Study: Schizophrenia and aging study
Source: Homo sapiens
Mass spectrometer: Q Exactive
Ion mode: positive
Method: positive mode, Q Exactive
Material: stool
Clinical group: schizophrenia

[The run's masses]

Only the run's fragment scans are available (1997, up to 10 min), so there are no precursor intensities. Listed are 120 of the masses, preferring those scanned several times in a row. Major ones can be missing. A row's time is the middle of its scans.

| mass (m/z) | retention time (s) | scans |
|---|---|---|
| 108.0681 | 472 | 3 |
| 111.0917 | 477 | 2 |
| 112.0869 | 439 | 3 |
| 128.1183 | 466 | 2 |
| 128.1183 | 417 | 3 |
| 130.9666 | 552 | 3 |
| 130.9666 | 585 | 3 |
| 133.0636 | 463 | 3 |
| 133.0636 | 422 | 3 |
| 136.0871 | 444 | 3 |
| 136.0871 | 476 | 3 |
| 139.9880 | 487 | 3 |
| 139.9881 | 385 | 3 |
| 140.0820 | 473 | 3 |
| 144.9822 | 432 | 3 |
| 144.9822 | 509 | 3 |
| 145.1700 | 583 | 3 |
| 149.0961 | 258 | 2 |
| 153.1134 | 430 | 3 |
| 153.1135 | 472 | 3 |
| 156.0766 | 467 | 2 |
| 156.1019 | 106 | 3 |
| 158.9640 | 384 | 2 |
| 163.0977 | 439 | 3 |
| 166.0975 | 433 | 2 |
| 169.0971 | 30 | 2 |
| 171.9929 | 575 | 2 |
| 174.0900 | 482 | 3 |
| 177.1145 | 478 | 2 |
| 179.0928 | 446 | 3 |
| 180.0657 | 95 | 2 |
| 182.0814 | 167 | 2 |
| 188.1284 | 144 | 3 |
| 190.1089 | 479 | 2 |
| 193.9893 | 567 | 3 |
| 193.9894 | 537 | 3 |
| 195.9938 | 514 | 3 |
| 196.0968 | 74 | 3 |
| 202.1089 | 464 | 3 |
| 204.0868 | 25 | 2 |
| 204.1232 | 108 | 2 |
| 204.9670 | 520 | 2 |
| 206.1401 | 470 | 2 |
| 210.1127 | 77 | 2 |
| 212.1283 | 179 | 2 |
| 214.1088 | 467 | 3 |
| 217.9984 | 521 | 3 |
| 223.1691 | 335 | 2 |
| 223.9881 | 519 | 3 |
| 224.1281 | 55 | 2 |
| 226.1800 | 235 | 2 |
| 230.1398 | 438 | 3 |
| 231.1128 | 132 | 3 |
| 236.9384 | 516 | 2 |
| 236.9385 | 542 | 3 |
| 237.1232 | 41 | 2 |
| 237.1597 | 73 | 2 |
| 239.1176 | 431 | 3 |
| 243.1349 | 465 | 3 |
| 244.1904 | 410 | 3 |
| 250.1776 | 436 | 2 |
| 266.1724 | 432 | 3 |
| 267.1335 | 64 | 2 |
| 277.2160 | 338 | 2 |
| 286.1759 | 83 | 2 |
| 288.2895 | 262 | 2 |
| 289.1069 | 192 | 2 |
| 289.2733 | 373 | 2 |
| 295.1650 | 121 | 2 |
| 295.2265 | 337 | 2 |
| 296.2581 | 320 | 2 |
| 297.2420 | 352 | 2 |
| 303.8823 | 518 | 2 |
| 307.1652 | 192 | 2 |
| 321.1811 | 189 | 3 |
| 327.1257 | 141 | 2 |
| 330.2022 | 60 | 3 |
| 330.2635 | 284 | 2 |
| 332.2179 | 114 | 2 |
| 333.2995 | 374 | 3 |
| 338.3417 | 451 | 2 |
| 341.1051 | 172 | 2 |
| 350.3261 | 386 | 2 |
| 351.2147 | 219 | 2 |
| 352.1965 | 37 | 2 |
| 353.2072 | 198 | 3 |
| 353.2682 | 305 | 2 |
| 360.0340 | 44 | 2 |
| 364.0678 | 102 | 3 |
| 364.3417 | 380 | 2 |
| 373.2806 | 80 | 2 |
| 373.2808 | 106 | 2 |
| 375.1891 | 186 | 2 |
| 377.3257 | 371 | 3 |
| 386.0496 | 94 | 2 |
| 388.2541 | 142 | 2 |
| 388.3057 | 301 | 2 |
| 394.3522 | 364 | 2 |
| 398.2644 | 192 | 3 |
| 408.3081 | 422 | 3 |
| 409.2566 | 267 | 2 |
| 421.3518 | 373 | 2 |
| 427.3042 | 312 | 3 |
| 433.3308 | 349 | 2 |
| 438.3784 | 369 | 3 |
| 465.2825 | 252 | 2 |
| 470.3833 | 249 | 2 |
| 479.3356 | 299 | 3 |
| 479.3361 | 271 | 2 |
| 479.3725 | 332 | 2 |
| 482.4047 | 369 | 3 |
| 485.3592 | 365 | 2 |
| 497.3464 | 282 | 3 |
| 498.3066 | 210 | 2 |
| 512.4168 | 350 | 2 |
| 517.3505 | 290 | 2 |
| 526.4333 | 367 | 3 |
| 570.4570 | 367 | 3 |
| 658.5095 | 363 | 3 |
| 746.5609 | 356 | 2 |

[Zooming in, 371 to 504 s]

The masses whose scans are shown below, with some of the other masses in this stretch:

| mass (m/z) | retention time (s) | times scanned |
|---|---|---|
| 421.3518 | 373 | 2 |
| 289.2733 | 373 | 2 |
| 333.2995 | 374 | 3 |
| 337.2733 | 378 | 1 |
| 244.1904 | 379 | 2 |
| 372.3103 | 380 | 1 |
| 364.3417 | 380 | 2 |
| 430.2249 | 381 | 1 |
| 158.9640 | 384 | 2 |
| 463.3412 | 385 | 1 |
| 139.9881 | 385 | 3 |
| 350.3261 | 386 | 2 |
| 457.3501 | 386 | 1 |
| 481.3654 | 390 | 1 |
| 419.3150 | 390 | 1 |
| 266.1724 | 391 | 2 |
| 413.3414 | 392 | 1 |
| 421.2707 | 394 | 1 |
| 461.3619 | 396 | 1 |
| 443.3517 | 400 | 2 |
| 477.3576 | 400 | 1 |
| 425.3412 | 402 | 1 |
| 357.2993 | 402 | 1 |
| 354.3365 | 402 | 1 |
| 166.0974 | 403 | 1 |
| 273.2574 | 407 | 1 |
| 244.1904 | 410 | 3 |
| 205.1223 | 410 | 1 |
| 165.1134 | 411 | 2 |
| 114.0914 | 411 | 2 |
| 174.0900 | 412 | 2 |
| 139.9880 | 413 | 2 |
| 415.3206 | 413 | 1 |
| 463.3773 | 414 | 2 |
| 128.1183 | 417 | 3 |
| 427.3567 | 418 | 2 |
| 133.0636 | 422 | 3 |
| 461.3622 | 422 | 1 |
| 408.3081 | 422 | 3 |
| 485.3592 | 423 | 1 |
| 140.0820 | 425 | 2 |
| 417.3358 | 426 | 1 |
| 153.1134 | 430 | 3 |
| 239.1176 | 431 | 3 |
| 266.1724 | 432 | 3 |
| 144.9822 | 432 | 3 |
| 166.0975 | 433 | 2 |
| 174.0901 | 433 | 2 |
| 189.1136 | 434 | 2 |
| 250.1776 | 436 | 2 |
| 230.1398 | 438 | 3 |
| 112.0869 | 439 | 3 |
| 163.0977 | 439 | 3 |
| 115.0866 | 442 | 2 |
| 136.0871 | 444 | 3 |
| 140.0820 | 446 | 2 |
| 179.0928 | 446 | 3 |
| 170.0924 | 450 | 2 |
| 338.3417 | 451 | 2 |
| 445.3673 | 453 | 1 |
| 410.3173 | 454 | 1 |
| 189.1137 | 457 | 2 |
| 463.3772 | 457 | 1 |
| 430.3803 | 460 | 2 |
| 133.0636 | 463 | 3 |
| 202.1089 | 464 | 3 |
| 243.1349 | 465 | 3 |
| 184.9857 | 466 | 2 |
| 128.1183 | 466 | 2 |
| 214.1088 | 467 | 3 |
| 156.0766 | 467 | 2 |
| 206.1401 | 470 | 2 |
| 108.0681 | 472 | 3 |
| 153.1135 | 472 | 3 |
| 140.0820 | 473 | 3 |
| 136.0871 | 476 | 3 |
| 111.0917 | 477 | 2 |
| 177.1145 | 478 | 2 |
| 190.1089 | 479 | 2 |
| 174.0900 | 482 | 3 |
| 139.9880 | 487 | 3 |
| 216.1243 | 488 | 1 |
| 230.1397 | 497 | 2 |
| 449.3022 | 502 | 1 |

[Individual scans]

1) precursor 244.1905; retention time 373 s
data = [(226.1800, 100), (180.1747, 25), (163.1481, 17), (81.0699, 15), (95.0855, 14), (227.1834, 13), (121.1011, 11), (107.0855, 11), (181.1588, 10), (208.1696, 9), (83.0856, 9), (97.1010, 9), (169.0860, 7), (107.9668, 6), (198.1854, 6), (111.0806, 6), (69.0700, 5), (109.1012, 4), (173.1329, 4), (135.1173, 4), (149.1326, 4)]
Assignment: C13H26NO3+; most likely C13H25NO3 as [M+H]+. No structure assigned. Class: Fatty Acyls.
Peaks: m/z 69.0700 C5H9+; m/z 81.0699 C6H9+; m/z 83.0856 C6H11+; m/z 95.0855 C7H11+; m/z 97.1010 C7H13+; m/z 107.0855 C8H11+; m/z 109.1012 C8H13+; m/z 111.0806 C7H11O+; m/z 121.1011 C9H13+; m/z 135.1173 C10H15+; m/z 149.1326 C11H17+; m/z 163.1481 C12H19+; m/z 173.1329 C13H17+; m/z 180.1747 C12H22N+; m/z 181.1588 C12H21O+; m/z 198.1854 C12H24NO+; m/z 208.1696 C13H22NO+; m/z 226.1800 C13H24NO2+
Ranked candidates for C13H25NO3 [M+H]+: 13-amino-13-oxotridecanoic acid, NC(=O)CCCCCCCCCCCC(=O)O (in silico): 0.21; not listed: 0.79

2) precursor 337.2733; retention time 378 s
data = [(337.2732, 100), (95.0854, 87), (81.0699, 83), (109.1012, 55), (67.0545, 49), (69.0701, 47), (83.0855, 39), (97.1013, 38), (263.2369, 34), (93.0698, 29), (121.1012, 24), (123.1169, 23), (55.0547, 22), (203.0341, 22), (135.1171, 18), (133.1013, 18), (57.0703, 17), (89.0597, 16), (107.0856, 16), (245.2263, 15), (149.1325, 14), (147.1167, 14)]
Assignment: Ion formula C21H37O3+; adduct and structure open.
Peaks: m/z 55.0547 C4H7+; m/z 57.0703 C4H9+; m/z 67.0545 C5H7+; m/z 69.0701 C5H9+; m/z 81.0699 C6H9+; m/z 83.0855 C6H11+; m/z 93.0698 C7H9+; m/z 95.0854 C7H11+; m/z 97.1013 C7H13+; m/z 107.0856 C8H11+; m/z 109.1012 C8H13+; m/z 121.1012 C9H13+; m/z 123.1169 C9H15+; m/z 133.1013 C10H13+; m/z 135.1171 C10H15+; m/z 147.1167 C11H15+; m/z 149.1325 C11H17+; m/z 245.2263 C18H29+; m/z 263.2369 C18H31O+; m/z 337.2732 C21H37O3+ precursor

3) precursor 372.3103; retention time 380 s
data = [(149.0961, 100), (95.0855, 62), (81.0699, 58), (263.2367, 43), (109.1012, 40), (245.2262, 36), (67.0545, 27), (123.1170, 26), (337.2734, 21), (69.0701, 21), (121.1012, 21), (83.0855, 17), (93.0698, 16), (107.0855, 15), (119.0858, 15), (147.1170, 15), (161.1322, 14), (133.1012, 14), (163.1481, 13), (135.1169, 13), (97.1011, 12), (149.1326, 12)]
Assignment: A weak lead: MG 18:2, C21H38O4, [M+NH4]+.
Peaks: m/z 67.0545 C5H7+; m/z 69.0701 C5H9+; m/z 81.0699 C6H9+; m/z 83.0855 C6H11+; m/z 93.0698 C7H9+; m/z 95.0855 C7H11+; m/z 97.1011 C7H13+; m/z 107.0855 C8H11+; m/z 109.1012 C8H13+; m/z 119.0858 C9H11+; m/z 121.1012 C9H13+; m/z 123.1170 C9H15+; m/z 133.1012 C10H13+; m/z 135.1169 C10H15+; m/z 147.1170 C11H15+; m/z 149.0961 C10H13O+; m/z 149.1326 C11H17+; m/z 161.1322 C12H17+; m/z 163.1481 C12H19+; m/z 245.2262 C18H29+; m/z 263.2367 C18H31O+; m/z 337.2734 C21H37O3+

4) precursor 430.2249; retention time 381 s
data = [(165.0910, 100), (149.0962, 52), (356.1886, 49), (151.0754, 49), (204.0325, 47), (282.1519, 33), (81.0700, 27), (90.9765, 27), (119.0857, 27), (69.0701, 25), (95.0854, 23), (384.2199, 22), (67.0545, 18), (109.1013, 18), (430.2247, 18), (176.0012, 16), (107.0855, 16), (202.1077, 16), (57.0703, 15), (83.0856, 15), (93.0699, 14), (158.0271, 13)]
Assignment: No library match. Ranked ion formulas (unconfirmed): C21H36NO6S+, score 0.87. If right, neutral C21H35NO6S, [M+H]+. If C21H36NO6S+: assigned ions: 384.2199 C20H34NO4S+, 356.1886 C18H30NO4S+, 282.1519 C15H24NO2S+, 204.0325 C7H10NO4S+, 202.1077 C9H16NO4+, 176.0012 C5H6NO4S+, 165.0910 C10H13O2+, 158.0271 C6H8NO2S+, 151.0754 C9H11O2+, 149.0962 C10H13O+, 119.0857 C9H11+, 109.1013 C8H13+, 107.0855 C8H11+, 95.0854 C7H11+, 93.0699 C7H9+, 83.0856 C6H11+, 81.0700 C6H9+, 69.0701 C5H9+, 67.0545 C5H7+, 57.0703 C4H9+. Losses from the precursor: CH2O2 to 384.2199.

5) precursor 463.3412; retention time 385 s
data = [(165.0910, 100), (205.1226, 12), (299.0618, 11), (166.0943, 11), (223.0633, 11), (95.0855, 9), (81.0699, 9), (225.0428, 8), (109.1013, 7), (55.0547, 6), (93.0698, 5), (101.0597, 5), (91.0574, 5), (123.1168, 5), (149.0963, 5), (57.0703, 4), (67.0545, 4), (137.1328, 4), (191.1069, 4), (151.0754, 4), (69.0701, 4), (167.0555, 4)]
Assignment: Best ion formula, uncertain: C28H47O5+.
Peaks: m/z 55.0547 C4H7+; m/z 57.0703 C4H9+; m/z 67.0545 C5H7+; m/z 69.0701 C5H9+; m/z 81.0699 C6H9+; m/z 93.0698 C7H9+; m/z 95.0855 C7H11+; m/z 101.0597 C5H9O2+; m/z 109.1013 C8H13+; m/z 123.1168 C9H15+; m/z 137.1328 C10H17+; m/z 149.0963 C10H13O+; m/z 151.0754 C9H11O2+; m/z 165.0910 C10H13O2+; m/z 191.1069 C12H15O2+; m/z 205.1226 C13H17O2+

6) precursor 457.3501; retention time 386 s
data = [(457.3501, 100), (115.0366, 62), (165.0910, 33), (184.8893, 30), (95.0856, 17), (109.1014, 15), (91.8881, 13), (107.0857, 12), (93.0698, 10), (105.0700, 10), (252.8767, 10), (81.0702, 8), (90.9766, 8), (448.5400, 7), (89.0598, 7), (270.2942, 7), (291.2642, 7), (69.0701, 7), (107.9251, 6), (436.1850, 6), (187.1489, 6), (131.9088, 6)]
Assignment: C24H50NaO6+; most likely C24H50O6 as [M+Na]+. No structure assigned. Class: Organooxygen compounds. This ion alone may not settle the call.
Peaks: m/z 69.0701 C5H9+; m/z 81.0702 C6H9+; m/z 93.0698 C7H9+; m/z 95.0856 C7H11+; m/z 105.0700 C8H9+; m/z 107.0857 C8H11+; m/z 109.1014 C8H13+; m/z 115.0366 C3H8NaO3+; m/z 165.0910 C10H13O2+; m/z 187.1489 C14H19+; m/z 457.3501 C24H50NaO6+ precursor

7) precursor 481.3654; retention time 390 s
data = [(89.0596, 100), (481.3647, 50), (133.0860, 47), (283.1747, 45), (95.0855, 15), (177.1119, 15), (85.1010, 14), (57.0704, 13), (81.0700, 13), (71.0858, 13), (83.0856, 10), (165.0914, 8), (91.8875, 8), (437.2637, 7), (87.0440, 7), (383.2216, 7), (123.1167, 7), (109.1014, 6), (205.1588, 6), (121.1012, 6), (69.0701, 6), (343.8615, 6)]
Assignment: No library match. No confident formula. Fragments with one fitting formula: 165.0914 C10H13O2+, 133.0860 C6H13O3+, 123.1167 C9H15+, 121.1012 C9H13+, 109.1014 C8H13+, 95.0855 C7H11+, 89.0596 C4H9O2+, 87.0440 C4H7O2+, 85.1010 C6H13+, 83.0856 C6H11+, 81.0700 C6H9+, 71.0858 C5H11+, 69.0701 C5H9+, 57.0704 C4H9+.

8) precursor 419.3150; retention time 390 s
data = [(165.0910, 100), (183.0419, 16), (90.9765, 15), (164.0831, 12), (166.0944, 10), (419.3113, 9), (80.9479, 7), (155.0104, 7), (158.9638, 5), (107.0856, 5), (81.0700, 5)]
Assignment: C26H43O4+; most likely C26H42O4 as [M+H]+. No structure assigned. Class: Prenol lipids.
Peaks: m/z 81.0700 C6H9+; m/z 107.0856 C8H11+; m/z 164.0831 C10H12O2+•; m/z 165.0910 C10H13O2+; m/z 419.3113 C26H43O4+ precursor
Ranked candidates for C26H42O4 [M+H]+: 11'-Carboxy-alpha-chromanol, Cc1c(C)c2c(c(C)c1O)CCC(C)(CCCC(C)CCCC(C)CCC(=O)O)O2: 0.49; CCCCCCOCCCCCCC(=O)C1(C)CCc2c(C)c(O)c(C)c(C)c2O1: 0.05; not listed: 0.46

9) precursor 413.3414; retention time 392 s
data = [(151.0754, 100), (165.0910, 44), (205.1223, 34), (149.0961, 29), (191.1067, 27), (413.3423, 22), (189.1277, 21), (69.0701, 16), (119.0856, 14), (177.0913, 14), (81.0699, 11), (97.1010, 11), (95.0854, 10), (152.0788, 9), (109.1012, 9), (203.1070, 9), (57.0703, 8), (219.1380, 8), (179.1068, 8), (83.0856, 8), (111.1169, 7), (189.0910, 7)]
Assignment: Ion formula C28H45O2+; adduct and structure open. Class: Prenol lipids.
Peaks: m/z 57.0703 C4H9+; m/z 69.0701 C5H9+; m/z 81.0699 C6H9+; m/z 83.0856 C6H11+; m/z 95.0854 C7H11+; m/z 97.1010 C7H13+; m/z 109.1012 C8H13+; m/z 111.1169 C8H15+; m/z 119.0856 C9H11+; m/z 149.0961 C10H13O+; m/z 151.0754 C9H11O2+; m/z 165.0910 C10H13O2+; m/z 177.0913 C11H13O2+; m/z 179.1068 C11H15O2+; m/z 189.0910 C12H13O2+; m/z 189.1277 C13H17O+; m/z 191.1067 C12H15O2+; m/z 203.1070 C13H15O2+; m/z 205.1223 C13H17O2+; m/z 219.1380 C14H19O2+; m/z 413.3423 C28H45O2+ precursor

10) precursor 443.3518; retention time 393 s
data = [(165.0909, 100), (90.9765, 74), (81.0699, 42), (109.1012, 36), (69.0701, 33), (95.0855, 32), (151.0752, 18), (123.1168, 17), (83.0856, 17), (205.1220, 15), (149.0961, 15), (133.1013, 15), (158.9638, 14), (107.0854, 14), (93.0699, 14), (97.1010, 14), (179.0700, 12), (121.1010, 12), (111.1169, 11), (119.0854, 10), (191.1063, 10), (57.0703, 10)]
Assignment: C29H47O3+; most likely C29H46O3 as [M+H]+. No structure assigned.
Peaks: m/z 57.0703 C4H9+; m/z 69.0701 C5H9+; m/z 81.0699 C6H9+; m/z 83.0856 C6H11+; m/z 93.0699 C7H9+; m/z 95.0855 C7H11+; m/z 97.1010 C7H13+; m/z 107.0854 C8H11+; m/z 109.1012 C8H13+; m/z 111.1169 C8H15+; m/z 119.0854 C9H11+; m/z 121.1010 C9H13+; m/z 123.1168 C9H15+; m/z 133.1013 C10H13+; m/z 149.0961 C10H13O+; m/z 151.0752 C9H11O2+; m/z 165.0909 C10H13O2+; m/z 179.0700 C10H11O3+; m/z 191.1063 C12H15O2+; m/z 205.1220 C13H17O2+
Ranked candidates for C29H46O3 [M+H]+: CC(C)=CCCC(C)=CCCC(C)=CCCC(C)(O)CCc1c(C)c(O)c(C)c(C)c1O: 0.17; CC(C)=CCCC(C)=CCCC(C)=CCCC(C)(O)CCc1c(C)c(C)c(O)c(O)c1C: 0.05; not listed: 0.78

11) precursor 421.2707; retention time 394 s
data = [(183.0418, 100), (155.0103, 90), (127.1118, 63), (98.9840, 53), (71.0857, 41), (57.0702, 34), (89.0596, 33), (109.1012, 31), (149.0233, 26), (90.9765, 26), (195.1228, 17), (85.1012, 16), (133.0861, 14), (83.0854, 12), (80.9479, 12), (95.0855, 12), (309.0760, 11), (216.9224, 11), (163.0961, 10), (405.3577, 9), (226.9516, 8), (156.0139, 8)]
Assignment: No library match. Ranked ion formulas (unconfirmed): C21H42O6P+, score 0.61. If right, neutral C21H41O6P, [M+H]+. If C21H42O6P+: assigned ions: 183.0418 C5H12O5P+, 155.0103 C3H8O5P+, 149.0233 C8H5O3+, 127.1118 C8H15O+, 109.1012 C8H13+, 98.9840 H4O4P+, 95.0855 C7H11+, 85.1012 C6H13+, 83.0854 C6H11+, 71.0857 C5H11+, 57.0702 C4H9+.

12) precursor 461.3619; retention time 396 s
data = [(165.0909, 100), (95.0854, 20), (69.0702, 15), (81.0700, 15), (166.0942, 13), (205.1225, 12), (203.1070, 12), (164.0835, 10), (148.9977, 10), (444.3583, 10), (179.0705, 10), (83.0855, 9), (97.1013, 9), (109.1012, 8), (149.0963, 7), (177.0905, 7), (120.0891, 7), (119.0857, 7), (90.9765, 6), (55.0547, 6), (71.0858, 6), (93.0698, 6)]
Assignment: C29H49O4+; most likely C29H48O4 as [M+H]+. No structure assigned.
Peaks: m/z 55.0547 C4H7+; m/z 69.0702 C5H9+; m/z 71.0858 C5H11+; m/z 81.0700 C6H9+; m/z 83.0855 C6H11+; m/z 93.0698 C7H9+; m/z 95.0854 C7H11+; m/z 97.1013 C7H13+; m/z 109.1012 C8H13+; m/z 119.0857 C9H11+; m/z 149.0963 C10H13O+; m/z 164.0835 C10H12O2+•; m/z 165.0909 C10H13O2+; m/z 177.0905 C11H13O2+; m/z 179.0705 C10H11O3+; m/z 203.1070 C13H15O2+; m/z 205.1225 C13H17O2+

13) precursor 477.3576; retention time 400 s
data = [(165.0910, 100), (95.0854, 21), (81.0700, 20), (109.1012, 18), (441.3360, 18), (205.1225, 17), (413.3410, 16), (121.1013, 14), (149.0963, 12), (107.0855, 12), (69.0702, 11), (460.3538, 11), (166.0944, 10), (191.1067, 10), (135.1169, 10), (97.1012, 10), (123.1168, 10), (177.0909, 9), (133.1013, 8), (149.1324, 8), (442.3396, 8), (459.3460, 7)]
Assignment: Ion formula C29H49O5+; adduct and structure open. Class: Prenol lipids.
Peaks: m/z 69.0702 C5H9+; m/z 81.0700 C6H9+; m/z 95.0854 C7H11+; m/z 97.1012 C7H13+; m/z 107.0855 C8H11+; m/z 109.1012 C8H13+; m/z 121.1013 C9H13+; m/z 123.1168 C9H15+; m/z 133.1013 C10H13+; m/z 135.1169 C10H15+; m/z 149.0963 C10H13O+; m/z 149.1324 C11H17+; m/z 165.0910 C10H13O2+; m/z 177.0909 C11H13O2+; m/z 191.1067 C12H15O2+; m/z 205.1225 C13H17O2+; m/z 413.3410 C28H45O2+; m/z 441.3360 C29H45O3+; m/z 459.3460 C29H47O4+; m/z 460.3538 C29H48O4+•

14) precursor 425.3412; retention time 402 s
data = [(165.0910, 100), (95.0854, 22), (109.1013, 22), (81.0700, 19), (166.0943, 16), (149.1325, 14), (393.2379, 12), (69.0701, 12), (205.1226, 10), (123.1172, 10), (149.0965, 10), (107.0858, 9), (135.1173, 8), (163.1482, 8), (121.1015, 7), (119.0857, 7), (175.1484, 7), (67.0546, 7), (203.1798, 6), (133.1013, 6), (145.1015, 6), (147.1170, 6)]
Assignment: Comes out with scan 10, and together they fit one molecule, C29H46O3, as [M+H]+ there and [M+H-H2O]+ here. So this ion is probably C29H45O2+.
Peaks: m/z 67.0546 C5H7+; m/z 69.0701 C5H9+; m/z 81.0700 C6H9+; m/z 95.0854 C7H11+; m/z 107.0858 C8H11+; m/z 109.1013 C8H13+; m/z 119.0857 C9H11+; m/z 121.1015 C9H13+; m/z 123.1172 C9H15+; m/z 133.1013 C10H13+; m/z 135.1173 C10H15+; m/z 145.1015 C11H13+; m/z 147.1170 C11H15+; m/z 149.0965 C10H13O+; m/z 149.1325 C11H17+; m/z 163.1482 C12H19+; m/z 165.0910 C10H13O2+; m/z 175.1484 C13H19+; m/z 203.1798 C15H23+; m/z 205.1226 C13H17O2+
Ranked candidates: alpha-Tocotrienol, CC(C)=CCCC(C)=CCCC(C)=CCCC1(C)CCc2c(C)c(O)c(C)c(C)c2O1 as [M+H]+: 0.50; C=C(CCC=C(C)CCC=C(C)CCC=C(C)C)CCc1c(C)c(O)c(C)c(C)c1O as [M+H]+: 0.07; CC(C)=CCCC(C)=CCCC(C)=CCCC(C)(O)CCc1c(C)c(O)c(C)c(C)c1O as [M+H-H2O]+: 0.05; C=CC(=C(C)CCC=C(C)CCCC(C)C)C1(C)CCc2c(C)c(O)c(C)c(C)c2O1 as [M+H]+: 0.04; CC(C)=CCCC(C)=CCCC(C)=CCCC(C)(O)CCc1c(C)c(C)c(O)c(O)c1C as [M+H-H2O]+: 0.04; not listed: 0.30

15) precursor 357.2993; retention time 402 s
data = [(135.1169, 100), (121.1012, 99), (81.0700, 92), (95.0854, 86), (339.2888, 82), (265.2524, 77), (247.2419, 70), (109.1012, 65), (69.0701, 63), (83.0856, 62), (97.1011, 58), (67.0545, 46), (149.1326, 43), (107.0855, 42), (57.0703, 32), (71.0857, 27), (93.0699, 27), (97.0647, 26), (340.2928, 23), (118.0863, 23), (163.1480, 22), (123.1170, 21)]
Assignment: Lipid MG 18:1 (C21H40O4, [M+H]+); chains and positions are not fixed.
Peaks: m/z 57.0703 C4H9+; m/z 67.0545 C5H7+; m/z 69.0701 C5H9+; m/z 71.0857 C5H11+; m/z 81.0700 C6H9+; m/z 83.0856 C6H11+; m/z 93.0699 C7H9+; m/z 95.0854 C7H11+; m/z 97.0647 C6H9O+; m/z 97.1011 C7H13+; m/z 107.0855 C8H11+; m/z 109.1012 C8H13+; m/z 121.1012 C9H13+; m/z 123.1170 C9H15+; m/z 135.1169 C10H15+; m/z 149.1326 C11H17+; m/z 163.1480 C12H19+; m/z 247.2419 C18H31+; m/z 265.2524 C18H33O+; m/z 339.2888 C21H39O3+

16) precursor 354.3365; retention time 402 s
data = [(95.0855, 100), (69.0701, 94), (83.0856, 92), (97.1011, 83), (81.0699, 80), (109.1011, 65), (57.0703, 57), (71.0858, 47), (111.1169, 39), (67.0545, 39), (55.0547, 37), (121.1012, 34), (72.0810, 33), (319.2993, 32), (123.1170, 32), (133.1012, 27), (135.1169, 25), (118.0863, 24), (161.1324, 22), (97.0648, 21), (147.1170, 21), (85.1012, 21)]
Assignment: Ion formula C22H44NO2+; adduct and structure open.
Peaks: m/z 55.0547 C4H7+; m/z 57.0703 C4H9+; m/z 67.0545 C5H7+; m/z 69.0701 C5H9+; m/z 71.0858 C5H11+; m/z 72.0810 C4H10N+; m/z 81.0699 C6H9+; m/z 83.0856 C6H11+; m/z 85.1012 C6H13+; m/z 95.0855 C7H11+; m/z 97.0648 C6H9O+; m/z 97.1011 C7H13+; m/z 109.1011 C8H13+; m/z 111.1169 C8H15+; m/z 118.0863 C5H12NO2+; m/z 121.1012 C9H13+; m/z 123.1170 C9H15+; m/z 133.1012 C10H13+; m/z 135.1169 C10H15+; m/z 147.1170 C11H15+; m/z 161.1324 C12H17+; m/z 319.2993 C22H39O+

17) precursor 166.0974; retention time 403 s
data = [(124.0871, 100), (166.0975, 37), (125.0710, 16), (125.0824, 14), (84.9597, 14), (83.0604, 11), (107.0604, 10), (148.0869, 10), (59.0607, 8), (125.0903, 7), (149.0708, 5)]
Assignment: Ion formula C8H12N3O+; adduct and structure open.
Peaks: m/z 59.0607 C2H7N2+; m/z 83.0604 C4H7N2+; m/z 107.0604 C6H7N2+; m/z 124.0871 C6H10N3+; m/z 125.0710 C6H9N2O+; m/z 148.0869 C8H10N3+; m/z 149.0708 C8H9N2O+; m/z 166.0975 C8H12N3O+ precursor

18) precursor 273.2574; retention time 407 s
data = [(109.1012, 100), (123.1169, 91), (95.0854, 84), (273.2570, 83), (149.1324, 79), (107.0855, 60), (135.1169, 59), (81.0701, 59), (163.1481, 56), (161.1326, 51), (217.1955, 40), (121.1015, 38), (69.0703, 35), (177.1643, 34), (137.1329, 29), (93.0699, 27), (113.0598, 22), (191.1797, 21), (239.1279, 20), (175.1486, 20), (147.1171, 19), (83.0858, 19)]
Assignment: Ion formula C20H33+; adduct and structure open.
Peaks: m/z 69.0703 C5H9+; m/z 81.0701 C6H9+; m/z 83.0858 C6H11+; m/z 93.0699 C7H9+; m/z 95.0854 C7H11+; m/z 107.0855 C8H11+; m/z 109.1012 C8H13+; m/z 121.1015 C9H13+; m/z 123.1169 C9H15+; m/z 135.1169 C10H15+; m/z 137.1329 C10H17+; m/z 147.1171 C11H15+; m/z 149.1324 C11H17+; m/z 161.1326 C12H17+; m/z 163.1481 C12H19+; m/z 175.1486 C13H19+; m/z 177.1643 C13H21+; m/z 191.1797 C14H23+; m/z 217.1955 C16H25+; m/z 273.2570 C20H33+ precursor

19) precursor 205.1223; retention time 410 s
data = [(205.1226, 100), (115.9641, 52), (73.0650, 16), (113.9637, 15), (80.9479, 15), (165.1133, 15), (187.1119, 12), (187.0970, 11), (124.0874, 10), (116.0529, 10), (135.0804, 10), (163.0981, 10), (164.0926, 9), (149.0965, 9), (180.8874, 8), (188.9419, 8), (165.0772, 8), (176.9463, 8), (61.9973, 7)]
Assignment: Best ion formula, uncertain: C13H17O2+. Possibly formed in the source.

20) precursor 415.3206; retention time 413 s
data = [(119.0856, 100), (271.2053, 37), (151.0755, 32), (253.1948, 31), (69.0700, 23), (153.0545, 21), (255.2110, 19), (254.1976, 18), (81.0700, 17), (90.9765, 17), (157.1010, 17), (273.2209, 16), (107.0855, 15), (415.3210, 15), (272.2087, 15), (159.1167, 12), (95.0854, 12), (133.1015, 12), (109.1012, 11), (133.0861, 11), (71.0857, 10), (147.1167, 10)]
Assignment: C27H43O3+; most likely C27H42O3 as [M+H]+. No structure assigned.
Peaks: m/z 69.0700 C5H9+; m/z 71.0857 C5H11+; m/z 81.0700 C6H9+; m/z 95.0854 C7H11+; m/z 107.0855 C8H11+; m/z 109.1012 C8H13+; m/z 119.0856 C9H11+; m/z 133.1015 C10H13+; m/z 147.1167 C11H15+; m/z 151.0755 C9H11O2+; m/z 153.0545 C8H9O3+; m/z 157.1010 C12H13+; m/z 159.1167 C12H15+; m/z 253.1948 C19H25+; m/z 255.2110 C19H27+; m/z 271.2053 C19H27O+; m/z 273.2209 C19H29O+; m/z 415.3210 C27H43O3+ precursor
Ranked candidates for C27H42O3 [M+H]+: diosgenin, CC1CCC2(OC1)OC1CC3C4CC=C5CC(O)CCC5(C)C4CCC3(C)C1C2C: 0.32; Pseudodiosgenin, CC1=C(CCC(C)CO)OC2CC3C4CC=C5CC(O)CCC5(C)C4CCC3(C)C12: 0.10; CC1CCC2(OC1)OC1CC3C4CC=C5CC(O)CCC5(C)C4CCC3C1(C)C2C: 0.07; CC1CCC2(OC1)OC1C(O)C3C4CCC5CC=CCC5(C)C4CCC3(C)C1C2C: 0.06; CC1CCC2(OC1)OC1CC3C4CC(O)C5CC=CCC5(C)C4CCC3(C)C1C2C: 0.04; not listed: 0.41

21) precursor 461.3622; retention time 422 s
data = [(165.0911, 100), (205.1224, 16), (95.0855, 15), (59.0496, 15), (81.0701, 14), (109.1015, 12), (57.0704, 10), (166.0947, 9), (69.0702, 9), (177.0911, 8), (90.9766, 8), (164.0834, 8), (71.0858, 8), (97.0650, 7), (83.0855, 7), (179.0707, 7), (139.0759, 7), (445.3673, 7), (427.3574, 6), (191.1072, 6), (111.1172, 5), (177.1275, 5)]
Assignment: Ion formula C29H49O4+; adduct and structure open. Class: Prenol lipids.
Peaks: m/z 57.0704 C4H9+; m/z 59.0496 C3H7O+; m/z 69.0702 C5H9+; m/z 71.0858 C5H11+; m/z 81.0701 C6H9+; m/z 83.0855 C6H11+; m/z 95.0855 C7H11+; m/z 97.0650 C6H9O+; m/z 109.1015 C8H13+; m/z 111.1172 C8H15+; m/z 139.0759 C8H11O2+; m/z 165.0911 C10H13O2+; m/z 177.0911 C11H13O2+; m/z 177.1275 C12H17O+; m/z 179.0707 C10H11O3+; m/z 191.1072 C12H15O2+; m/z 205.1224 C13H17O2+

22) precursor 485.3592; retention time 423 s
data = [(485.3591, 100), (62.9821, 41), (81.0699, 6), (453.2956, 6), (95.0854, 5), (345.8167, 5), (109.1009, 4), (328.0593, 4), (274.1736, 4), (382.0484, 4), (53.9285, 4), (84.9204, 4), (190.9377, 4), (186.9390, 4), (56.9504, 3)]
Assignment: Ion formula C29H50NaO4+; adduct and structure open. This ion alone may not settle the call.

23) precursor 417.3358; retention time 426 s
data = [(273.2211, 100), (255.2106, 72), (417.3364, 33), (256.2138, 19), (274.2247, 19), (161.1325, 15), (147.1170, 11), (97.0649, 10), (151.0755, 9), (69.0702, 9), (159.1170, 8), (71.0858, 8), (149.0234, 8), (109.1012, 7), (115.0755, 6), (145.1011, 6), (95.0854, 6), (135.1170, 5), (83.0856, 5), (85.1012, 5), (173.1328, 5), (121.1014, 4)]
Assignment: Level 3: C27H44O3 | [M+H]+ | Tigogenin or isomer | CC1CCC2(OC1)OC1CC3C4CCC5CC(O)CCC5(C)C4CCC3(C)C1C2C.
Peaks: m/z 69.0702 C5H9+; m/z 95.0854 C7H11+; m/z 97.0649 C6H9O+; m/z 109.1012 C8H13+; m/z 115.0755 C6H11O2+; m/z 121.1014 C9H13+; m/z 135.1170 C10H15+; m/z 145.1011 C11H13+; m/z 147.1170 C11H15+; m/z 159.1170 C12H15+; m/z 161.1325 C12H17+; m/z 173.1328 C13H17+; m/z 255.2106 C19H27+; m/z 273.2211 C19H29O+; m/z 417.3364 C27H45O3+ precursor

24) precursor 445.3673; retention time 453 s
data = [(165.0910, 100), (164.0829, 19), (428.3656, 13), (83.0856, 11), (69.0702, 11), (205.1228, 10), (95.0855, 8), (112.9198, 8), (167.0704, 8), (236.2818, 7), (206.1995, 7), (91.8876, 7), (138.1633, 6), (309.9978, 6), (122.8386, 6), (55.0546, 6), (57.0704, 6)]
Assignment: Ion formula C29H49O3+; adduct and structure open. This scan alone may not settle the call.
Peaks: m/z 55.0546 C4H7+; m/z 57.0704 C4H9+; m/z 69.0702 C5H9+; m/z 83.0856 C6H11+; m/z 95.0855 C7H11+; m/z 164.0829 C10H12O2+•; m/z 165.0910 C10H13O2+; m/z 167.0704 C9H11O3+; m/z 205.1228 C13H17O2+; m/z 428.3656 C29H48O2+•
Ranked candidates for C29H48O3 [M+H]+: CC(=CC(=O)c1c(C)c(O)c(C)c(C)c1O)CCCC(C)CCCC(C)CCCC(C)C: 0.06; CC(=CCC1=C(C)C(=O)C2(C)OC2(C)C1=O)CCCC(C)CCCC(C)CCCC(C)C: 0.03; Cc1c(C)c2c(c(C=O)c1O)CCC(C)(CCCC(C)CCCC(C)CCCC(C)C)O2: 0.03; not listed: 0.88

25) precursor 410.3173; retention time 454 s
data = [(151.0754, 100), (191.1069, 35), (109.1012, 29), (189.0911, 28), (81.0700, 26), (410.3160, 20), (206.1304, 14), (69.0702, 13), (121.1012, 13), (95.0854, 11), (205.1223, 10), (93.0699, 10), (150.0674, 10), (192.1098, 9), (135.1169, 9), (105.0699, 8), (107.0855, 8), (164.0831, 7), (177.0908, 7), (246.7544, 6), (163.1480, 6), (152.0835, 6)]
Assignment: Level 4: C28H42O2+.
Peaks: m/z 69.0702 C5H9+; m/z 81.0700 C6H9+; m/z 93.0699 C7H9+; m/z 95.0854 C7H11+; m/z 105.0699 C8H9+; m/z 107.0855 C8H11+; m/z 109.1012 C8H13+; m/z 121.1012 C9H13+; m/z 135.1169 C10H15+; m/z 151.0754 C9H11O2+; m/z 163.1480 C12H19+; m/z 177.0908 C11H13O2+; m/z 189.0911 C12H13O2+; m/z 191.1069 C12H15O2+; m/z 205.1223 C13H17O2+; m/z 206.1304 C13H18O2+•; m/z 410.3160 C28H42O2+ precursor

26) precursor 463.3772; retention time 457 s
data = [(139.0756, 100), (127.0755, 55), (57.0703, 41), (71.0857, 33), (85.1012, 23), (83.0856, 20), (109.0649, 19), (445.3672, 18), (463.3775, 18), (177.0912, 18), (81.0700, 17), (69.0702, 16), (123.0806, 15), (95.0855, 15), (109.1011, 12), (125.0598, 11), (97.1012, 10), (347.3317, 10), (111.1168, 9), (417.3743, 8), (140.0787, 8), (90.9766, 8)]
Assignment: C29H51O4+; most likely C29H50O4 as [M+H]+. No structure assigned.
Peaks: m/z 57.0703 C4H9+; m/z 69.0702 C5H9+; m/z 71.0857 C5H11+; m/z 81.0700 C6H9+; m/z 83.0856 C6H11+; m/z 85.1012 C6H13+; m/z 95.0855 C7H11+; m/z 97.1012 C7H13+; m/z 109.0649 C7H9O+; m/z 109.1011 C8H13+; m/z 111.1168 C8H15+; m/z 123.0806 C8H11O+; m/z 125.0598 C7H9O2+; m/z 127.0755 C7H11O2+; m/z 139.0756 C8H11O2+; m/z 177.0912 C11H13O2+; m/z 347.3317 C24H43O+; m/z 417.3743 C28H49O2+; m/z 445.3672 C29H49O3+; m/z 463.3775 C29H51O4+ precursor
Ranked candidates for C29H50O4 [M+H]+: CC1=C(CCC(C)(O)CCCC(C)CCCC(C)CCCC(C)C)C(=O)C2(C)OC2(C)C1=O: 0.08; CC1=C2CCC(C)(CCCC(C)CCCC(C)CCCC(C)C)OC23OC3(C)C(C)(O)C1=O: 0.06; CC1=C(C)C(=O)C2(CCC(C)(O)CCCC(C)CCCC(C)CCCC(C)C)OC2(C)C1=O: 0.05; Alpha-Tocospiro A, CC(=O)C1(O)C(C)=C(C)C(=O)C12CCC(C)(CCCC(C)CCCC(C)CCCC(C)C)O2: 0.04; not listed: 0.77

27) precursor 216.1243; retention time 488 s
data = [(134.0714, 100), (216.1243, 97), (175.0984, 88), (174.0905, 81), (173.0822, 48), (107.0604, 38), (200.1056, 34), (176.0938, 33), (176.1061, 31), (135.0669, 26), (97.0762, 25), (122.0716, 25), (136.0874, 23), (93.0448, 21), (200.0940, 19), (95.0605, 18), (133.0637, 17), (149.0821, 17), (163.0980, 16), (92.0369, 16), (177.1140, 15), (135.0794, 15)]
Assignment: Ion formula C11H14N5+; adduct and structure open. This ion alone may not settle the call.
Peaks: m/z 92.0369 C5H4N2+•; m/z 93.0448 C5H5N2+; m/z 95.0605 C5H7N2+; m/z 97.0762 C5H9N2+; m/z 107.0604 C6H7N2+; m/z 122.0716 C6H8N3+; m/z 133.0637 C7H7N3+•; m/z 134.0714 C7H8N3+; m/z 135.0669 C6H7N4+; m/z 135.0794 C7H9N3+•; m/z 136.0874 C7H10N3+; m/z 149.0821 C7H9N4+; m/z 163.0980 C8H11N4+; m/z 173.0822 C9H9N4+; m/z 174.0905 C9H10N4+•; m/z 175.0984 C9H11N4+; m/z 176.0938 C8H10N5+; m/z 176.1061 C9H12N4+•; m/z 200.0940 C10H10N5+; m/z 200.1056 C11H12N4+•; m/z 216.1243 C11H14N5+ precursor

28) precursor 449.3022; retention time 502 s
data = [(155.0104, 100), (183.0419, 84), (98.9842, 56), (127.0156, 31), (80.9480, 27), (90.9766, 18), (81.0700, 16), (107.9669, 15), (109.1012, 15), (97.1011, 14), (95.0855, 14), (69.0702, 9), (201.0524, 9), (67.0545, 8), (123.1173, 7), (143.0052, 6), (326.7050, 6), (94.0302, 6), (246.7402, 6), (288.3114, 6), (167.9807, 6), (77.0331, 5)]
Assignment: A weak lead: LPA O-20:2, C23H45O6P, [M+H]+.
Peaks: m/z 67.0545 C5H7+; m/z 69.0702 C5H9+; m/z 81.0700 C6H9+; m/z 95.0855 C7H11+; m/z 97.1011 C7H13+; m/z 98.9842 H4O4P+; m/z 109.1012 C8H13+; m/z 123.1173 C9H15+; m/z 127.0156 C2H8O4P+; m/z 155.0104 C3H8O5P+; m/z 183.0419 C5H12O5P+; m/z 201.0524 C5H14O6P+

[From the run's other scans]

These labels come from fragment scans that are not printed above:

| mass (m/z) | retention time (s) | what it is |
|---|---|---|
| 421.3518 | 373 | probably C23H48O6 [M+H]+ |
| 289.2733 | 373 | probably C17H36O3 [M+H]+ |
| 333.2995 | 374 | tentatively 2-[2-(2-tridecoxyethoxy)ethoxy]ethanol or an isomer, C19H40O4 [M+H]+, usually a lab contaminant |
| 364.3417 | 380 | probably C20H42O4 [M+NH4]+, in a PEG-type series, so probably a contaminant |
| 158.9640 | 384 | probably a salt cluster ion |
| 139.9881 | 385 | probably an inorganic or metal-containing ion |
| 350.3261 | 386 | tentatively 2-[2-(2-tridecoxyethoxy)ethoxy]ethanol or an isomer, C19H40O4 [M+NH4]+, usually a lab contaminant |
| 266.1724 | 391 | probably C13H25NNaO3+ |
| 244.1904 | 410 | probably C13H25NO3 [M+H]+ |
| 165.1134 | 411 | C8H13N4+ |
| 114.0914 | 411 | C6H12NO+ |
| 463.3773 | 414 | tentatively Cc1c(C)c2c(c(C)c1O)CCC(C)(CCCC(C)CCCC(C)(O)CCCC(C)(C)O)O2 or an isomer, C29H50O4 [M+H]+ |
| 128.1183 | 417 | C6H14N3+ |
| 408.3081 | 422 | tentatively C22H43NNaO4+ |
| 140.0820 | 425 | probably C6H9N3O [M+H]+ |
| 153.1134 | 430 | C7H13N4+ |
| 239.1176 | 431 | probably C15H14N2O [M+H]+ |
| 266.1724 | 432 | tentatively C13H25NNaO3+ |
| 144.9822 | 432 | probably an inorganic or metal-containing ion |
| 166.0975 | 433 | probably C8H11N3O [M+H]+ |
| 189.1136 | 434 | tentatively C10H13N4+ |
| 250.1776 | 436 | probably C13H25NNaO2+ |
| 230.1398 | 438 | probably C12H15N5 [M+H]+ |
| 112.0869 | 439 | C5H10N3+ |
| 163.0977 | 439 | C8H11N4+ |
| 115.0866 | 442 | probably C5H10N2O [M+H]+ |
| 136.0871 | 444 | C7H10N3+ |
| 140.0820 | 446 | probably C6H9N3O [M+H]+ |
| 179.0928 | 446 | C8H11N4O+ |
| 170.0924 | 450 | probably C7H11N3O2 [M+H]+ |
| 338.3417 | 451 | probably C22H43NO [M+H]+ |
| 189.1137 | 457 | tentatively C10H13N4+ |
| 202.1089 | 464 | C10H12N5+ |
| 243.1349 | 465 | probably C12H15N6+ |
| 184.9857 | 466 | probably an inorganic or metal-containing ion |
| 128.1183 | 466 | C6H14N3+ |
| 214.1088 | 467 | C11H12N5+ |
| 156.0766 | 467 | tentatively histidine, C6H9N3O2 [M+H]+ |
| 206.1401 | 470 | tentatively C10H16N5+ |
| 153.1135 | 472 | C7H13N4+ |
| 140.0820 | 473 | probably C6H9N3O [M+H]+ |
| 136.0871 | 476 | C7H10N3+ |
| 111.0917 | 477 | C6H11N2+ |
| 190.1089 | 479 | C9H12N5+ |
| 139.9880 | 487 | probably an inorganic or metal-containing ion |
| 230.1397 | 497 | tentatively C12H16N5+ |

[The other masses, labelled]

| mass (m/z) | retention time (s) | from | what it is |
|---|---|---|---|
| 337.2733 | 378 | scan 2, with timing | probably [M+H-H2O]+ of the molecule that gives 372.3103 (tentatively MG 18:2) |
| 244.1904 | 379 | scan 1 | probably C13H25NO3 [M+H]+ |
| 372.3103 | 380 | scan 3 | tentatively MG 18:2, C21H38O4 [M+NH4]+ |
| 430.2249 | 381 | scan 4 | unknown |
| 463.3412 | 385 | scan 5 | tentatively C28H47O5+ |
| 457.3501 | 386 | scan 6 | probably C24H50O6 [M+Na]+ |
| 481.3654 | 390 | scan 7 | unknown |
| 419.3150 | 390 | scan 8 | probably C26H42O4 [M+H]+ |
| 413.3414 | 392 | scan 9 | C28H45O2+ |
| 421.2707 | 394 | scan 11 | unknown |
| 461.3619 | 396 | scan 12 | probably C29H48O4 [M+H]+ |
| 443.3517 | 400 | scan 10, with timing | probably [M+H-H2O]+ of the molecule that gives 461.3619 (C29H48O4) |
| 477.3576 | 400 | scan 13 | C29H49O5+ |
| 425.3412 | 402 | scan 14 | probably C29H44O2 [M+H]+ |
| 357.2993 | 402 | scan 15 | MG 18:1, C21H40O4 [M+H]+ |
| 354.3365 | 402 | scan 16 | C22H44NO2+ |
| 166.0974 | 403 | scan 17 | C8H12N3O+ |
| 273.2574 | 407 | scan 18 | C20H33+ |
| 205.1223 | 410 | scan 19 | tentatively C13H17O2+ |
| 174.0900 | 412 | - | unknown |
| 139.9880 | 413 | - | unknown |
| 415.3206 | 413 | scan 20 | probably C27H42O3 [M+H]+ |
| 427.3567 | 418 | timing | probably [M+H-2H2O]+ of the molecule that gives 463.3773 (C29H50O4) |
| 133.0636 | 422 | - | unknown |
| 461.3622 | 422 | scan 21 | C29H49O4+ |
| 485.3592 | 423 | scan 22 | probably C29H50NaO4+ |
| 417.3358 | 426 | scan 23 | tentatively Tigogenin or an isomer, C27H44O3 [M+H]+ |
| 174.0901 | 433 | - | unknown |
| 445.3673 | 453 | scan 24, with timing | probably [M+H-H2O]+ of the molecule that gives 463.3772 (C29H50O4) |
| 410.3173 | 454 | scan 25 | C28H42O2+ |
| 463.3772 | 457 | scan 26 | probably C29H50O4 [M+H]+ |
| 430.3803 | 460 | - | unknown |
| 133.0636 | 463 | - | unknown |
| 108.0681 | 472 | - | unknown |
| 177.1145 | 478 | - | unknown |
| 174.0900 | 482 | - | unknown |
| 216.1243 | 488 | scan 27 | probably C11H14N5+ |
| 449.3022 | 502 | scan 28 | tentatively LPA O-20:2, C23H45O6P [M+H]+ |

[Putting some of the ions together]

- At 380 s, 2 masses probably come from one molecule, tentatively MG 18:2 (C21H38O4): 372.3103 [M+NH4]+ and 337.2733 [M+H-H2O]+.
- At 396 s, 2 masses probably come from one molecule, C29H48O4: 461.3619 [M+H]+ and 443.3517 [M+H-H2O]+.
- At 414 s, 2 masses probably come from one molecule, tentatively Cc1c(C)c2c(c(C)c1O)CCC(C)(CCCC(C)CCCC(C)(O)CCCC(C)(C)O)O2 or an isomer (C29H50O4): 463.3773 [M+H]+ and 427.3567 [M+H-2H2O]+.
- At 457 s, 2 masses probably come from one molecule, C29H50O4: 463.3772 [M+H]+ and 445.3673 [M+H-H2O]+.